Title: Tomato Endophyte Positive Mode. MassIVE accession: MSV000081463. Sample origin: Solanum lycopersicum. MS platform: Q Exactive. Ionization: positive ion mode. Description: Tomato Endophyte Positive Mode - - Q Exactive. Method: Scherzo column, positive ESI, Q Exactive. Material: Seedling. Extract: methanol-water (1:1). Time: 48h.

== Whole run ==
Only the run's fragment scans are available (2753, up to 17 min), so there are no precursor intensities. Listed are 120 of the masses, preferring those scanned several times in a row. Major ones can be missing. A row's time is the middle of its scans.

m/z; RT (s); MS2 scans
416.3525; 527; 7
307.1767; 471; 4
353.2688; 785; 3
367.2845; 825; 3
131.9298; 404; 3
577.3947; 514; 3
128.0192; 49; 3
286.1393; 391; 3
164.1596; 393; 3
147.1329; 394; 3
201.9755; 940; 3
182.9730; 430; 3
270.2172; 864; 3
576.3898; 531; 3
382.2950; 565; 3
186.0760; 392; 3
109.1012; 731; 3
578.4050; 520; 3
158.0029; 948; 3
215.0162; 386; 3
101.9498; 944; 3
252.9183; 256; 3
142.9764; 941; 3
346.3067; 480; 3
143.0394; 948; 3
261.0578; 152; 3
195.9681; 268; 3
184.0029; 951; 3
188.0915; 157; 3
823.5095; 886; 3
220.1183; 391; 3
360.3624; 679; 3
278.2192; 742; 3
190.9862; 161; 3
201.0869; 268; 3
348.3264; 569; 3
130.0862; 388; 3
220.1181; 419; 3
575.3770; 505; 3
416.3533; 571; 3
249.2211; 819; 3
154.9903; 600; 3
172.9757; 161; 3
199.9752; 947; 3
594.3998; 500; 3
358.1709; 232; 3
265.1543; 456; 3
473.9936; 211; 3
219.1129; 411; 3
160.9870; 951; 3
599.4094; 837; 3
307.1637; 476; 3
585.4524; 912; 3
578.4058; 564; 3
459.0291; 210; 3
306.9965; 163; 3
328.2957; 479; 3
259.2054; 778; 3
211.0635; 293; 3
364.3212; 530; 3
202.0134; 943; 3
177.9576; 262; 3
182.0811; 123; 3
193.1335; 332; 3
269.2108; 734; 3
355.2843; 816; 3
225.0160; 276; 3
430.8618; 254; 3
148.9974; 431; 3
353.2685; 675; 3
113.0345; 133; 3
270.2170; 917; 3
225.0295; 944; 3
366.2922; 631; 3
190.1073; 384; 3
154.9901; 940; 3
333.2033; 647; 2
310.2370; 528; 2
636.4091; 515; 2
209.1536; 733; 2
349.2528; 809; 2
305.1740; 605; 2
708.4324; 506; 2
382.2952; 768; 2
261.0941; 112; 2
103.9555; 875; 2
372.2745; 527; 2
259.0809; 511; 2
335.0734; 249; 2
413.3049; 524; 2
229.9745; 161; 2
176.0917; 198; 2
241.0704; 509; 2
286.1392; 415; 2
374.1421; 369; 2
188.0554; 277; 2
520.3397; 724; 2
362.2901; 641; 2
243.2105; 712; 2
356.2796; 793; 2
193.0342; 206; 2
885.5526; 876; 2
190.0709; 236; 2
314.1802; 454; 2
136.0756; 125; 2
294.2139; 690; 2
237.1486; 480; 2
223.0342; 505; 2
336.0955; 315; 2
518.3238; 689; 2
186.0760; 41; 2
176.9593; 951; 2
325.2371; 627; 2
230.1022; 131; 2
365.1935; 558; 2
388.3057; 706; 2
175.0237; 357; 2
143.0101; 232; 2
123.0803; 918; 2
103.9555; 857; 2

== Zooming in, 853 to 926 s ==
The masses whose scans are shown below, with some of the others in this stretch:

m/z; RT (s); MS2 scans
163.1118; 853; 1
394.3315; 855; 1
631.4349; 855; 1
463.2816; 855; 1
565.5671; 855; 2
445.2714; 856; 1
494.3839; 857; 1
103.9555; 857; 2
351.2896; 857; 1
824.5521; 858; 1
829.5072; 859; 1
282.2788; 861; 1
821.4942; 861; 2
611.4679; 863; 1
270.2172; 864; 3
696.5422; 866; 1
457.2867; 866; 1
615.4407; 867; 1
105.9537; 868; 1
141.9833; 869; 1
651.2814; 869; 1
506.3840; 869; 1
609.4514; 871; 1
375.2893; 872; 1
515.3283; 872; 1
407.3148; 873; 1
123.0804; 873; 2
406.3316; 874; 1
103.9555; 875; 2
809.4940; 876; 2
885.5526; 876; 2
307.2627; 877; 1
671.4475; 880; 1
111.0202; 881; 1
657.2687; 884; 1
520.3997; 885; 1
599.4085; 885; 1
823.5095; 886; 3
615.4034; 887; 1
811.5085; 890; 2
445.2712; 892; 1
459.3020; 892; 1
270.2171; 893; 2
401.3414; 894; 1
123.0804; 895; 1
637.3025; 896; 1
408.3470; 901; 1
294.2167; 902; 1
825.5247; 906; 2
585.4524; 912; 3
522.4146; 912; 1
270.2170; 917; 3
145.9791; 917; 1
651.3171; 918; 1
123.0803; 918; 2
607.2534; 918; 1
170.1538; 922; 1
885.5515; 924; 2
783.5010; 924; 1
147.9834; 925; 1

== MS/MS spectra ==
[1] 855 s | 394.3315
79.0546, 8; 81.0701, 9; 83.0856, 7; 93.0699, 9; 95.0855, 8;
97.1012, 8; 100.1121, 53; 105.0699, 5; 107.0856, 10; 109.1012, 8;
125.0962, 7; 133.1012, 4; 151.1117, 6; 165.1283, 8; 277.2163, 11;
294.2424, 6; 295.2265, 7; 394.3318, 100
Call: The ion is C24H44NO3+. (p = 0.95).
Peaks: m/z 394.3318 C24H44NO3+ precursor | m/z 295.2265 C18H31O3+ | m/z 294.2424 C18H32NO2+ | m/z 277.2163 C18H29O2+ | m/z 165.1283 C11H17O+ | m/z 151.1117 C10H15O+ | m/z 133.1012 C10H13+ | m/z 125.0962 C8H13O+ | m/z 109.1012 C8H13+ | m/z 107.0856 C8H11+ | m/z 105.0699 C8H9+ | m/z 100.1121 C6H14N+ | m/z 97.1012 C7H13+ | m/z 95.0855 C7H11+ | m/z 93.0699 C7H9+ | m/z 83.0856 C6H11+ | m/z 81.0701 C6H9+ | m/z 79.0546 C6H7+

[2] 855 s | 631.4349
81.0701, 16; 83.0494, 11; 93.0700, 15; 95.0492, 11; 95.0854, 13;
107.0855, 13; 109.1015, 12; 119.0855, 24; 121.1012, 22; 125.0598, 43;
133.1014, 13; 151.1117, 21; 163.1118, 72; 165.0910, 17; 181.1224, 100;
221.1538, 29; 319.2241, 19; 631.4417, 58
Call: Ranked ion formulas (unconfirmed): C41H59O5+, score 0.80. If right, neutral C41H58O5, [M+H]+. Under C41H59O5+: assigned product ions: 221.1538 C14H21O2+, 181.1224 C11H17O2+, 165.0910 C10H13O2+, 163.1118 C11H15O+, 151.1117 C10H15O+, 133.1014 C10H13+, 125.0598 C7H9O2+, 121.1012 C9H13+, 119.0855 C9H11+, 109.1015 C8H13+, 107.0855 C8H11+, 95.0854 C7H11+, 95.0492 C6H7O+, 93.0700 C7H9+, 83.0494 C5H7O+, 81.0701 C6H9+.

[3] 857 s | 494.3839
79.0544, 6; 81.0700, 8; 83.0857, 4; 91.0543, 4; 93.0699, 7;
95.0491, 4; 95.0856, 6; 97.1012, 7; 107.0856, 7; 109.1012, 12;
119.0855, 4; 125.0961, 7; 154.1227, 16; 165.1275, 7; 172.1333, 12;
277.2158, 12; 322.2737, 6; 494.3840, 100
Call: Ion formula probably C29H52NO5+. (p = 0.63).
Peaks: m/z 494.3840 C29H52NO5+ precursor | m/z 322.2737 C20H36NO2+ | m/z 277.2158 C18H29O2+ | m/z 172.1333 C9H18NO2+ | m/z 165.1275 C11H17O+ | m/z 154.1227 C9H16NO+ | m/z 125.0961 C8H13O+ | m/z 119.0855 C9H11+ | m/z 109.1012 C8H13+ | m/z 107.0856 C8H11+ | m/z 97.1012 C7H13+ | m/z 95.0856 C7H11+ | m/z 95.0491 C6H7O+ | m/z 93.0699 C7H9+ | m/z 91.0543 C7H7+ | m/z 83.0857 C6H11+ | m/z 81.0700 C6H9+ | m/z 79.0544 C6H7+

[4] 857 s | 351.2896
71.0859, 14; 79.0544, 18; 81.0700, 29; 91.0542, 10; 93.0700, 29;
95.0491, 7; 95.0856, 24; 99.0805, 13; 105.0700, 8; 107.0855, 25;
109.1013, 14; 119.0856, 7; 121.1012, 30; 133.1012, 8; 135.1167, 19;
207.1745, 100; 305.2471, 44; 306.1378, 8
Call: The ion is C22H39O3+. (p = 0.92).
Peaks: m/z 305.2471 C20H33O2+ | m/z 207.1745 C14H23O+ | m/z 135.1167 C10H15+ | m/z 133.1012 C10H13+ | m/z 121.1012 C9H13+ | m/z 119.0856 C9H11+ | m/z 109.1013 C8H13+ | m/z 107.0855 C8H11+ | m/z 105.0700 C8H9+ | m/z 99.0805 C6H11O+ | m/z 95.0856 C7H11+ | m/z 95.0491 C6H7O+ | m/z 93.0700 C7H9+ | m/z 91.0542 C7H7+ | m/z 81.0700 C6H9+ | m/z 79.0544 C6H7+ | m/z 71.0859 C5H11+

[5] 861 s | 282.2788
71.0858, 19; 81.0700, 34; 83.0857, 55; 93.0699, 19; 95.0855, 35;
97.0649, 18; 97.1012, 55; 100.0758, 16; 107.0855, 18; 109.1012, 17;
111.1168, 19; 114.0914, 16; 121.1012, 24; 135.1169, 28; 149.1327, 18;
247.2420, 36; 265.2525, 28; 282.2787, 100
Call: The ion is C18H36NO+. (p = 1.00). Class: Fatty Acyls. May be an in-source fragment.
Peaks: m/z 282.2787 C18H36NO+ precursor | m/z 265.2525 C18H33O+ | m/z 247.2420 C18H31+ | m/z 149.1327 C11H17+ | m/z 135.1169 C10H15+ | m/z 121.1012 C9H13+ | m/z 114.0914 C6H12NO+ | m/z 111.1168 C8H15+ | m/z 109.1012 C8H13+ | m/z 107.0855 C8H11+ | m/z 100.0758 C5H10NO+ | m/z 97.1012 C7H13+ | m/z 97.0649 C6H9O+ | m/z 95.0855 C7H11+ | m/z 93.0699 C7H9+ | m/z 83.0857 C6H11+ | m/z 81.0700 C6H9+ | m/z 71.0858 C5H11+

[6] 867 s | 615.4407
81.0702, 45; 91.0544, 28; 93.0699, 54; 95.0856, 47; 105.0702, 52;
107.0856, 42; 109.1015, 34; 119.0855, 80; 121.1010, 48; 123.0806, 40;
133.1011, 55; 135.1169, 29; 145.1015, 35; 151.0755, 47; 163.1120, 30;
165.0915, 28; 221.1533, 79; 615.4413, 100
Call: Ion formula probably C41H59O4+. (p = 0.64).
Peaks: m/z 615.4413 C41H59O4+ precursor | m/z 221.1533 C14H21O2+ | m/z 165.0915 C10H13O2+ | m/z 163.1120 C11H15O+ | m/z 151.0755 C9H11O2+ | m/z 145.1015 C11H13+ | m/z 135.1169 C10H15+ | m/z 133.1011 C10H13+ | m/z 123.0806 C8H11O+ | m/z 121.1010 C9H13+ | m/z 119.0855 C9H11+ | m/z 109.1015 C8H13+ | m/z 107.0856 C8H11+ | m/z 105.0702 C8H9+ | m/z 95.0856 C7H11+ | m/z 93.0699 C7H9+ | m/z 91.0544 C7H7+ | m/z 81.0702 C6H9+

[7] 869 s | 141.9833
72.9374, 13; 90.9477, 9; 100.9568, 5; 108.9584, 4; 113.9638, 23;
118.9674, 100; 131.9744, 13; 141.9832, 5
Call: Reads as inorganic or metal-containing ion. (p = 0.80)

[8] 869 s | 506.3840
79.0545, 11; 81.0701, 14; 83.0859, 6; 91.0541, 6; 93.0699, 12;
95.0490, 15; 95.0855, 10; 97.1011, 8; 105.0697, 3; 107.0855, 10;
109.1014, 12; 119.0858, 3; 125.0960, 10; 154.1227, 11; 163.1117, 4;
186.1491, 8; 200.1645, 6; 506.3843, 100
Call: The ion is C30H52NO5+. (p = 0.97).
Peaks: m/z 506.3843 C30H52NO5+ precursor | m/z 200.1645 C11H22NO2+ | m/z 186.1491 C10H20NO2+ | m/z 163.1117 C11H15O+ | m/z 154.1227 C9H16NO+ | m/z 125.0960 C8H13O+ | m/z 119.0858 C9H11+ | m/z 109.1014 C8H13+ | m/z 107.0855 C8H11+ | m/z 105.0697 C8H9+ | m/z 97.1011 C7H13+ | m/z 95.0855 C7H11+ | m/z 95.0490 C6H7O+ | m/z 93.0699 C7H9+ | m/z 91.0541 C7H7+ | m/z 83.0859 C6H11+ | m/z 81.0701 C6H9+ | m/z 79.0545 C6H7+

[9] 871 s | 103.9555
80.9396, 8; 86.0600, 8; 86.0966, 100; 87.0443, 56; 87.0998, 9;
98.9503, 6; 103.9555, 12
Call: Unknown.

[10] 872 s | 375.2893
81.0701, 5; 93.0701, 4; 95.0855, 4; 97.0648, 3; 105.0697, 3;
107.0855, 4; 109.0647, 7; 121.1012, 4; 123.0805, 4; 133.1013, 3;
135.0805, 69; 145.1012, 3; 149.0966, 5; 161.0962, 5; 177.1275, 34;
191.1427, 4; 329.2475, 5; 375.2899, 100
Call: The ion is C24H39O3+. (p = 0.96). Class: Fatty Acyls.
Peaks: m/z 375.2899 C24H39O3+ precursor | m/z 329.2475 C22H33O2+ | m/z 191.1427 C13H19O+ | m/z 177.1275 C12H17O+ | m/z 161.0962 C11H13O+ | m/z 149.0966 C10H13O+ | m/z 145.1012 C11H13+ | m/z 135.0805 C9H11O+ | m/z 133.1013 C10H13+ | m/z 123.0805 C8H11O+ | m/z 121.1012 C9H13+ | m/z 109.0647 C7H9O+ | m/z 107.0855 C8H11+ | m/z 105.0697 C8H9+ | m/z 97.0648 C6H9O+ | m/z 95.0855 C7H11+ | m/z 93.0701 C7H9+ | m/z 81.0701 C6H9+

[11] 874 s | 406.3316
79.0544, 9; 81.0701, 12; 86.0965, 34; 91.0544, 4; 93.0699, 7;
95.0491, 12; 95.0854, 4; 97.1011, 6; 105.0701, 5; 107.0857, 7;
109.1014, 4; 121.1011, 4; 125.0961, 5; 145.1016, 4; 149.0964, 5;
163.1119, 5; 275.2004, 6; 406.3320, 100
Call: The ion is C25H44NO3+. (p = 0.99).
Peaks: m/z 406.3320 C25H44NO3+ precursor | m/z 275.2004 C18H27O2+ | m/z 163.1119 C11H15O+ | m/z 149.0964 C10H13O+ | m/z 145.1016 C11H13+ | m/z 125.0961 C8H13O+ | m/z 121.1011 C9H13+ | m/z 109.1014 C8H13+ | m/z 107.0857 C8H11+ | m/z 105.0701 C8H9+ | m/z 97.1011 C7H13+ | m/z 95.0854 C7H11+ | m/z 95.0491 C6H7O+ | m/z 93.0699 C7H9+ | m/z 91.0544 C7H7+ | m/z 86.0965 C5H12N+ | m/z 81.0701 C6H9+ | m/z 79.0544 C6H7+

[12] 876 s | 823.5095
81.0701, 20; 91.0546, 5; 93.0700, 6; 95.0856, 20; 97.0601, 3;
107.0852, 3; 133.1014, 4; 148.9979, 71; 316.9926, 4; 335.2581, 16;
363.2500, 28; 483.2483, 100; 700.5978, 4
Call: Low-mass fragments fit 95.0856 C7H11+, 93.0700 C7H9+, 91.0546 C7H7+, 81.0701 C6H9+.

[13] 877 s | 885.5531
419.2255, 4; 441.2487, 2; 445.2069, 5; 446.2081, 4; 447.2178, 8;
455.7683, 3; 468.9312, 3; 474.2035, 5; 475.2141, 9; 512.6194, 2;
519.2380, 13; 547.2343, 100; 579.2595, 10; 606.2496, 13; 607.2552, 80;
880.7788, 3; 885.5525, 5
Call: Tentatively Pheophytin-b, C=Cc1c(C)c2cc3nc(c4c5[nH]c(cc6nc(cc1[nH]2)C(C=O)=C6CC)c(C)c5C(=O)C4C(=O)OC)C(CCC(=O)OCC=C(C)CCCC(C)CCCC(C)CCCC(C)C)C3C or a related isomer (C55H72N4O6, [M+H]+). (p = 0.64). Class: Tetrapyrroles and derivatives.
Peaks: m/z 885.5525 C55H73N4O6+ precursor | m/z 607.2552 C35H35N4O6+ | m/z 606.2496 C35H34N4O6+• | m/z 579.2595 C34H35N4O5+ | m/z 547.2343 C33H31N4O4+ | m/z 519.2380 C32H31N4O3+ | m/z 475.2141 C30H27N4O2+ | m/z 474.2035 C27H28N3O5+ | m/z 445.2069 C22H29N4O6+

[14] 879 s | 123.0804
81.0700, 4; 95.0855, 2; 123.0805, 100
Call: Ion C8H11O+, likely [M+H]+ of C8H10O; structure open. (p = 0.85).
Peaks: m/z 123.0805 C8H11O+ precursor | m/z 95.0855 C7H11+ | m/z 81.0700 C6H9+

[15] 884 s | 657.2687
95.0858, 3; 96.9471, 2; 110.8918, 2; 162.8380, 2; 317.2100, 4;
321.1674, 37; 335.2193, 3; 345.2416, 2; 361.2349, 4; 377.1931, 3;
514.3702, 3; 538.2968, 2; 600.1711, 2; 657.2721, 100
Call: Ion formula probably C37H38N4NaO6+. This ion alone may not settle the call. (p = 0.67).
Peaks: m/z 657.2721 C37H38N4NaO6+ precursor | m/z 95.0858 C7H11+

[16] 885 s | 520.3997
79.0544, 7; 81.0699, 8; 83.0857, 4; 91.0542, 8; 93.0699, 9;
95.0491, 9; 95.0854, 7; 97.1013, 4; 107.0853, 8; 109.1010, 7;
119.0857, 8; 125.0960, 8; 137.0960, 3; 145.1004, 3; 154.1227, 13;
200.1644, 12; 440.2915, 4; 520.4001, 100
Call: Level 4: C31H54NO5+.
Peaks: m/z 520.4001 C31H54NO5+ precursor | m/z 200.1644 C11H22NO2+ | m/z 154.1227 C9H16NO+ | m/z 145.1004 C11H13+ | m/z 137.0960 C9H13O+ | m/z 125.0960 C8H13O+ | m/z 119.0857 C9H11+ | m/z 109.1010 C8H13+ | m/z 107.0853 C8H11+ | m/z 97.1013 C7H13+ | m/z 95.0854 C7H11+ | m/z 95.0491 C6H7O+ | m/z 93.0699 C7H9+ | m/z 91.0542 C7H7+ | m/z 83.0857 C6H11+ | m/z 81.0699 C6H9+ | m/z 79.0544 C6H7+

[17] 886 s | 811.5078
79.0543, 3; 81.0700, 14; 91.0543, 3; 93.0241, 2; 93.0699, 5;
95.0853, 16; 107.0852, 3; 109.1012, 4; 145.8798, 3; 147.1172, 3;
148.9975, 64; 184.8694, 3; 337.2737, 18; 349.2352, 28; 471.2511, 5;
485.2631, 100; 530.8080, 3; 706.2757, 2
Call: Low-mass fragments fit 95.0853 C7H11+, 93.0699 C7H9+, 81.0700 C6H9+.

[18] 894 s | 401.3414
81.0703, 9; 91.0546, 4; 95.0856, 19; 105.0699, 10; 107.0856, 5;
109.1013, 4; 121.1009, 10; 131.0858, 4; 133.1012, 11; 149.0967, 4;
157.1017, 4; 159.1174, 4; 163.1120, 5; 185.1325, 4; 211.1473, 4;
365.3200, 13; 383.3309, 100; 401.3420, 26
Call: The ion is C27H45O2+. (p = 1.00). Class: Steroids and steroid derivatives.
Peaks: m/z 401.3420 C27H45O2+ precursor | m/z 383.3309 C27H43O+ | m/z 365.3200 C27H41+ | m/z 163.1120 C11H15O+ | m/z 159.1174 C12H15+ | m/z 149.0967 C10H13O+ | m/z 133.1012 C10H13+ | m/z 131.0858 C10H11+ | m/z 121.1009 C9H13+ | m/z 109.1013 C8H13+ | m/z 107.0856 C8H11+ | m/z 105.0699 C8H9+ | m/z 95.0856 C7H11+ | m/z 81.0703 C6H9+

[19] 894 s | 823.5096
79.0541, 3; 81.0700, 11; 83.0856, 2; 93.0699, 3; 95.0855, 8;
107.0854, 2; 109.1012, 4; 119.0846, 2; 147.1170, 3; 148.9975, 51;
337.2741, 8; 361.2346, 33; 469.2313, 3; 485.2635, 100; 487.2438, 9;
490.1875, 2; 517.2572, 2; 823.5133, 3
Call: Low-mass fragments fit 95.0855 C7H11+, 81.0700 C6H9+.

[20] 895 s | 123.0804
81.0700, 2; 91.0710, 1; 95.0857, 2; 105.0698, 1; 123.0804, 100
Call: Ion C8H11O+, likely [M+H]+ of C8H10O; structure open. (p = 0.87).
Chance of each structure for C8H10O [M+H]+: tetracyclo[3.3.0.02,8.04,6]octan-3-ol, OC1C2C3CC4C1C4C32: 0.07 | 6-methylhepta-1,3,6-trien-1-one, C=C(C)CC=CC=C=O: 0.04 | 4-methylbicyclo[2.2.1]hept-5-en-2-one, CC12C=CC(C1)C(=O)C2: 0.04 | something else: 0.85
Peaks: m/z 123.0804 C8H11O+ precursor | m/z 105.0698 C8H9+ | m/z 95.0857 C7H11+ | m/z 81.0700 C6H9+

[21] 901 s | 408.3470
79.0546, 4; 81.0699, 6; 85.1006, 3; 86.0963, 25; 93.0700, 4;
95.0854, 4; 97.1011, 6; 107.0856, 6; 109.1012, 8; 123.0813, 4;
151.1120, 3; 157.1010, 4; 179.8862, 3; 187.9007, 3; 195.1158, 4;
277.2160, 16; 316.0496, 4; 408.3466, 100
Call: The ion is C25H46NO3+. (p = 1.00).
Peaks: m/z 408.3466 C25H46NO3+ precursor | m/z 277.2160 C18H29O2+ | m/z 157.1010 C12H13+ | m/z 151.1120 C10H15O+ | m/z 123.0813 C8H11O+ | m/z 109.1012 C8H13+ | m/z 107.0856 C8H11+ | m/z 97.1011 C7H13+ | m/z 95.0854 C7H11+ | m/z 93.0700 C7H9+ | m/z 86.0963 C5H12N+ | m/z 85.1006 C6H13+ | m/z 81.0699 C6H9+ | m/z 79.0546 C6H7+

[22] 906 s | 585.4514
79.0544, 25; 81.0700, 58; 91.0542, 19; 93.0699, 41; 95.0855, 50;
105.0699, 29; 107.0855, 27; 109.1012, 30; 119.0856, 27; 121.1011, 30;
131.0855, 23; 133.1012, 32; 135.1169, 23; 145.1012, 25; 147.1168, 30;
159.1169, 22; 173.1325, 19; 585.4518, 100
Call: The ion is C37H61O5+. (p = 0.96).
Peaks: m/z 585.4518 C37H61O5+ precursor | m/z 173.1325 C13H17+ | m/z 159.1169 C12H15+ | m/z 147.1168 C11H15+ | m/z 145.1012 C11H13+ | m/z 135.1169 C10H15+ | m/z 133.1012 C10H13+ | m/z 131.0855 C10H11+ | m/z 121.1011 C9H13+ | m/z 119.0856 C9H11+ | m/z 109.1012 C8H13+ | m/z 107.0855 C8H11+ | m/z 105.0699 C8H9+ | m/z 95.0855 C7H11+ | m/z 93.0699 C7H9+ | m/z 91.0542 C7H7+ | m/z 81.0700 C6H9+ | m/z 79.0544 C6H7+

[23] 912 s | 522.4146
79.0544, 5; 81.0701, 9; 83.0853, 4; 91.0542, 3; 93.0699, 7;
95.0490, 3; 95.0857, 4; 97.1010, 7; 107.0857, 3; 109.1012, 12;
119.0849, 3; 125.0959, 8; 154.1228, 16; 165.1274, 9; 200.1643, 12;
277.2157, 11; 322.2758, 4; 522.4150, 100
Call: Ion formula probably C31H56NO5+. (p = 0.73).
Peaks: m/z 522.4150 C31H56NO5+ precursor | m/z 277.2157 C18H29O2+ | m/z 200.1643 C11H22NO2+ | m/z 165.1274 C11H17O+ | m/z 154.1228 C9H16NO+ | m/z 125.0959 C8H13O+ | m/z 119.0849 C9H11+ | m/z 109.1012 C8H13+ | m/z 107.0857 C8H11+ | m/z 97.1010 C7H13+ | m/z 95.0857 C7H11+ | m/z 95.0490 C6H7O+ | m/z 93.0699 C7H9+ | m/z 91.0542 C7H7+ | m/z 83.0853 C6H11+ | m/z 81.0701 C6H9+ | m/z 79.0544 C6H7+

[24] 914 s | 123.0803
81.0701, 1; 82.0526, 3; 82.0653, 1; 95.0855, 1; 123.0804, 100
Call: Ion formula probably C8H11O+.

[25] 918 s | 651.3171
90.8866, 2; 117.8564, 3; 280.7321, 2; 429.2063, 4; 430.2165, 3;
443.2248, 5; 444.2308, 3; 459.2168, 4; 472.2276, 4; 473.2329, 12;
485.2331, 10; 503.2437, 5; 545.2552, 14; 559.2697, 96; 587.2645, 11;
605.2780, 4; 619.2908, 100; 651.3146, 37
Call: Ion C38H43N4O6+, likely [M+H]+ of C38H42N4O6; structure open. (p = 0.98). Class: Tetrapyrroles and derivatives.
Peaks: m/z 651.3146 C38H43N4O6+ precursor | m/z 619.2908 C37H39N4O5+ | m/z 587.2645 C36H35N4O4+ | m/z 559.2697 C35H35N4O3+ | m/z 545.2552 C34H33N4O3+

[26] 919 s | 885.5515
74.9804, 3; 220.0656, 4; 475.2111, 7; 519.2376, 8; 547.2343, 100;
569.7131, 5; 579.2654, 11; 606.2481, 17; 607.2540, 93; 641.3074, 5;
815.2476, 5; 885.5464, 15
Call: Tentatively Pheophytin-b, C=Cc1c(C)c2cc3nc(c4c5[nH]c(cc6nc(cc1[nH]2)C(C=O)=C6CC)c(C)c5C(=O)C4C(=O)OC)C(CCC(=O)OCC=C(C)CCCC(C)CCCC(C)CCCC(C)C)C3C or a related isomer (C55H72N4O6, [M+H]+). (p = 0.66). Class: Tetrapyrroles and derivatives.
Peaks: m/z 885.5464 C55H73N4O6+ precursor | m/z 607.2540 C35H35N4O6+ | m/z 606.2481 C35H34N4O6+• | m/z 547.2343 C33H31N4O4+ | m/z 519.2376 C32H31N4O3+

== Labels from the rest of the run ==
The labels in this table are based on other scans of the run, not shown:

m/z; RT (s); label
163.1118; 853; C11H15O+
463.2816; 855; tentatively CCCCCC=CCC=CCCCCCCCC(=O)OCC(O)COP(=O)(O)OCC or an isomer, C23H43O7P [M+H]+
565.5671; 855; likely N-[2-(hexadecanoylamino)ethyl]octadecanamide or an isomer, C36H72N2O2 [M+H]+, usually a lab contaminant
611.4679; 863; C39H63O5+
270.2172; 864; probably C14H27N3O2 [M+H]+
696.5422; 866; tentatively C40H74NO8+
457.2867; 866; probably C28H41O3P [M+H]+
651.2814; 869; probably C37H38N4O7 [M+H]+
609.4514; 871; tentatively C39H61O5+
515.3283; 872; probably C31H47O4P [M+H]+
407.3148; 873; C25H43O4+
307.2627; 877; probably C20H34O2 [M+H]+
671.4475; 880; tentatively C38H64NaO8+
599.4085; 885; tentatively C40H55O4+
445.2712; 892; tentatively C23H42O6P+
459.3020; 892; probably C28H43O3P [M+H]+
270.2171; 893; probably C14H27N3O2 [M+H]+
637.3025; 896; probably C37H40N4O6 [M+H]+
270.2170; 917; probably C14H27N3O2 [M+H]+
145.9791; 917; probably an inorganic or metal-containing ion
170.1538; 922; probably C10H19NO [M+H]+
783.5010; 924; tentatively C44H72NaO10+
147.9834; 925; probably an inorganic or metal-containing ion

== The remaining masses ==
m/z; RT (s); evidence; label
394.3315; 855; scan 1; C24H44NO3+
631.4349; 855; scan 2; unlabelled
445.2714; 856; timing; probably [M+H-H2O]+ of the molecule that gives 463.2816 (tentatively CCCCCC=CCC=CCCCCCCCC(=O)OCC(O)COP(=O)(O)OCC or an isomer)
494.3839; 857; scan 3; tentatively C29H52NO5+
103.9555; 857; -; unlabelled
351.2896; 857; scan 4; C22H39O3+
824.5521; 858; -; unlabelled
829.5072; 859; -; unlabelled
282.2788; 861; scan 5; C18H36NO+
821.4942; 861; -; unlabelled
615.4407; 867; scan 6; tentatively C41H59O4+
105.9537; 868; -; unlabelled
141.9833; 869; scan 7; probably an inorganic or metal-containing ion
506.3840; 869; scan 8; C30H52NO5+
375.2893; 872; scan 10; C24H39O3+
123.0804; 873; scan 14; probably C8H10O [M+H]+
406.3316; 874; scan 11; C25H44NO3+
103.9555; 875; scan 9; unlabelled
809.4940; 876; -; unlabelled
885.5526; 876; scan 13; tentatively Pheophytin-b or an isomer, C55H72N4O6 [M+H]+
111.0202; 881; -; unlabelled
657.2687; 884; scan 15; tentatively C37H38N4NaO6+
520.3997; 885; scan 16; C31H54NO5+
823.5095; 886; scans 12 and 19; unlabelled
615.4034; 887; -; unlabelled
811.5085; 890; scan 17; unlabelled
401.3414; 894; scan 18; C27H45O2+
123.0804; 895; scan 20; probably C8H10O [M+H]+
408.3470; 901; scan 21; C25H46NO3+
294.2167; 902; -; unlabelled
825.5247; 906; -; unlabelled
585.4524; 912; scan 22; C37H61O5+
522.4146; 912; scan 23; tentatively C31H56NO5+
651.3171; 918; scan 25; probably C38H42N4O6 [M+H]+
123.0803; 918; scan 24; tentatively C8H11O+
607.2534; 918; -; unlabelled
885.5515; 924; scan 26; tentatively Pheophytin-b or an isomer, C55H72N4O6 [M+H]+

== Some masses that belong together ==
- At 855 s, 2 masses probably come from one molecule, tentatively CCCCCC=CCC=CCCCCCCCC(=O)OCC(O)COP(=O)(O)OCC or an isomer (C23H43O7P): 463.2816 [M+H]+ and 445.2714 [M+H-H2O]+.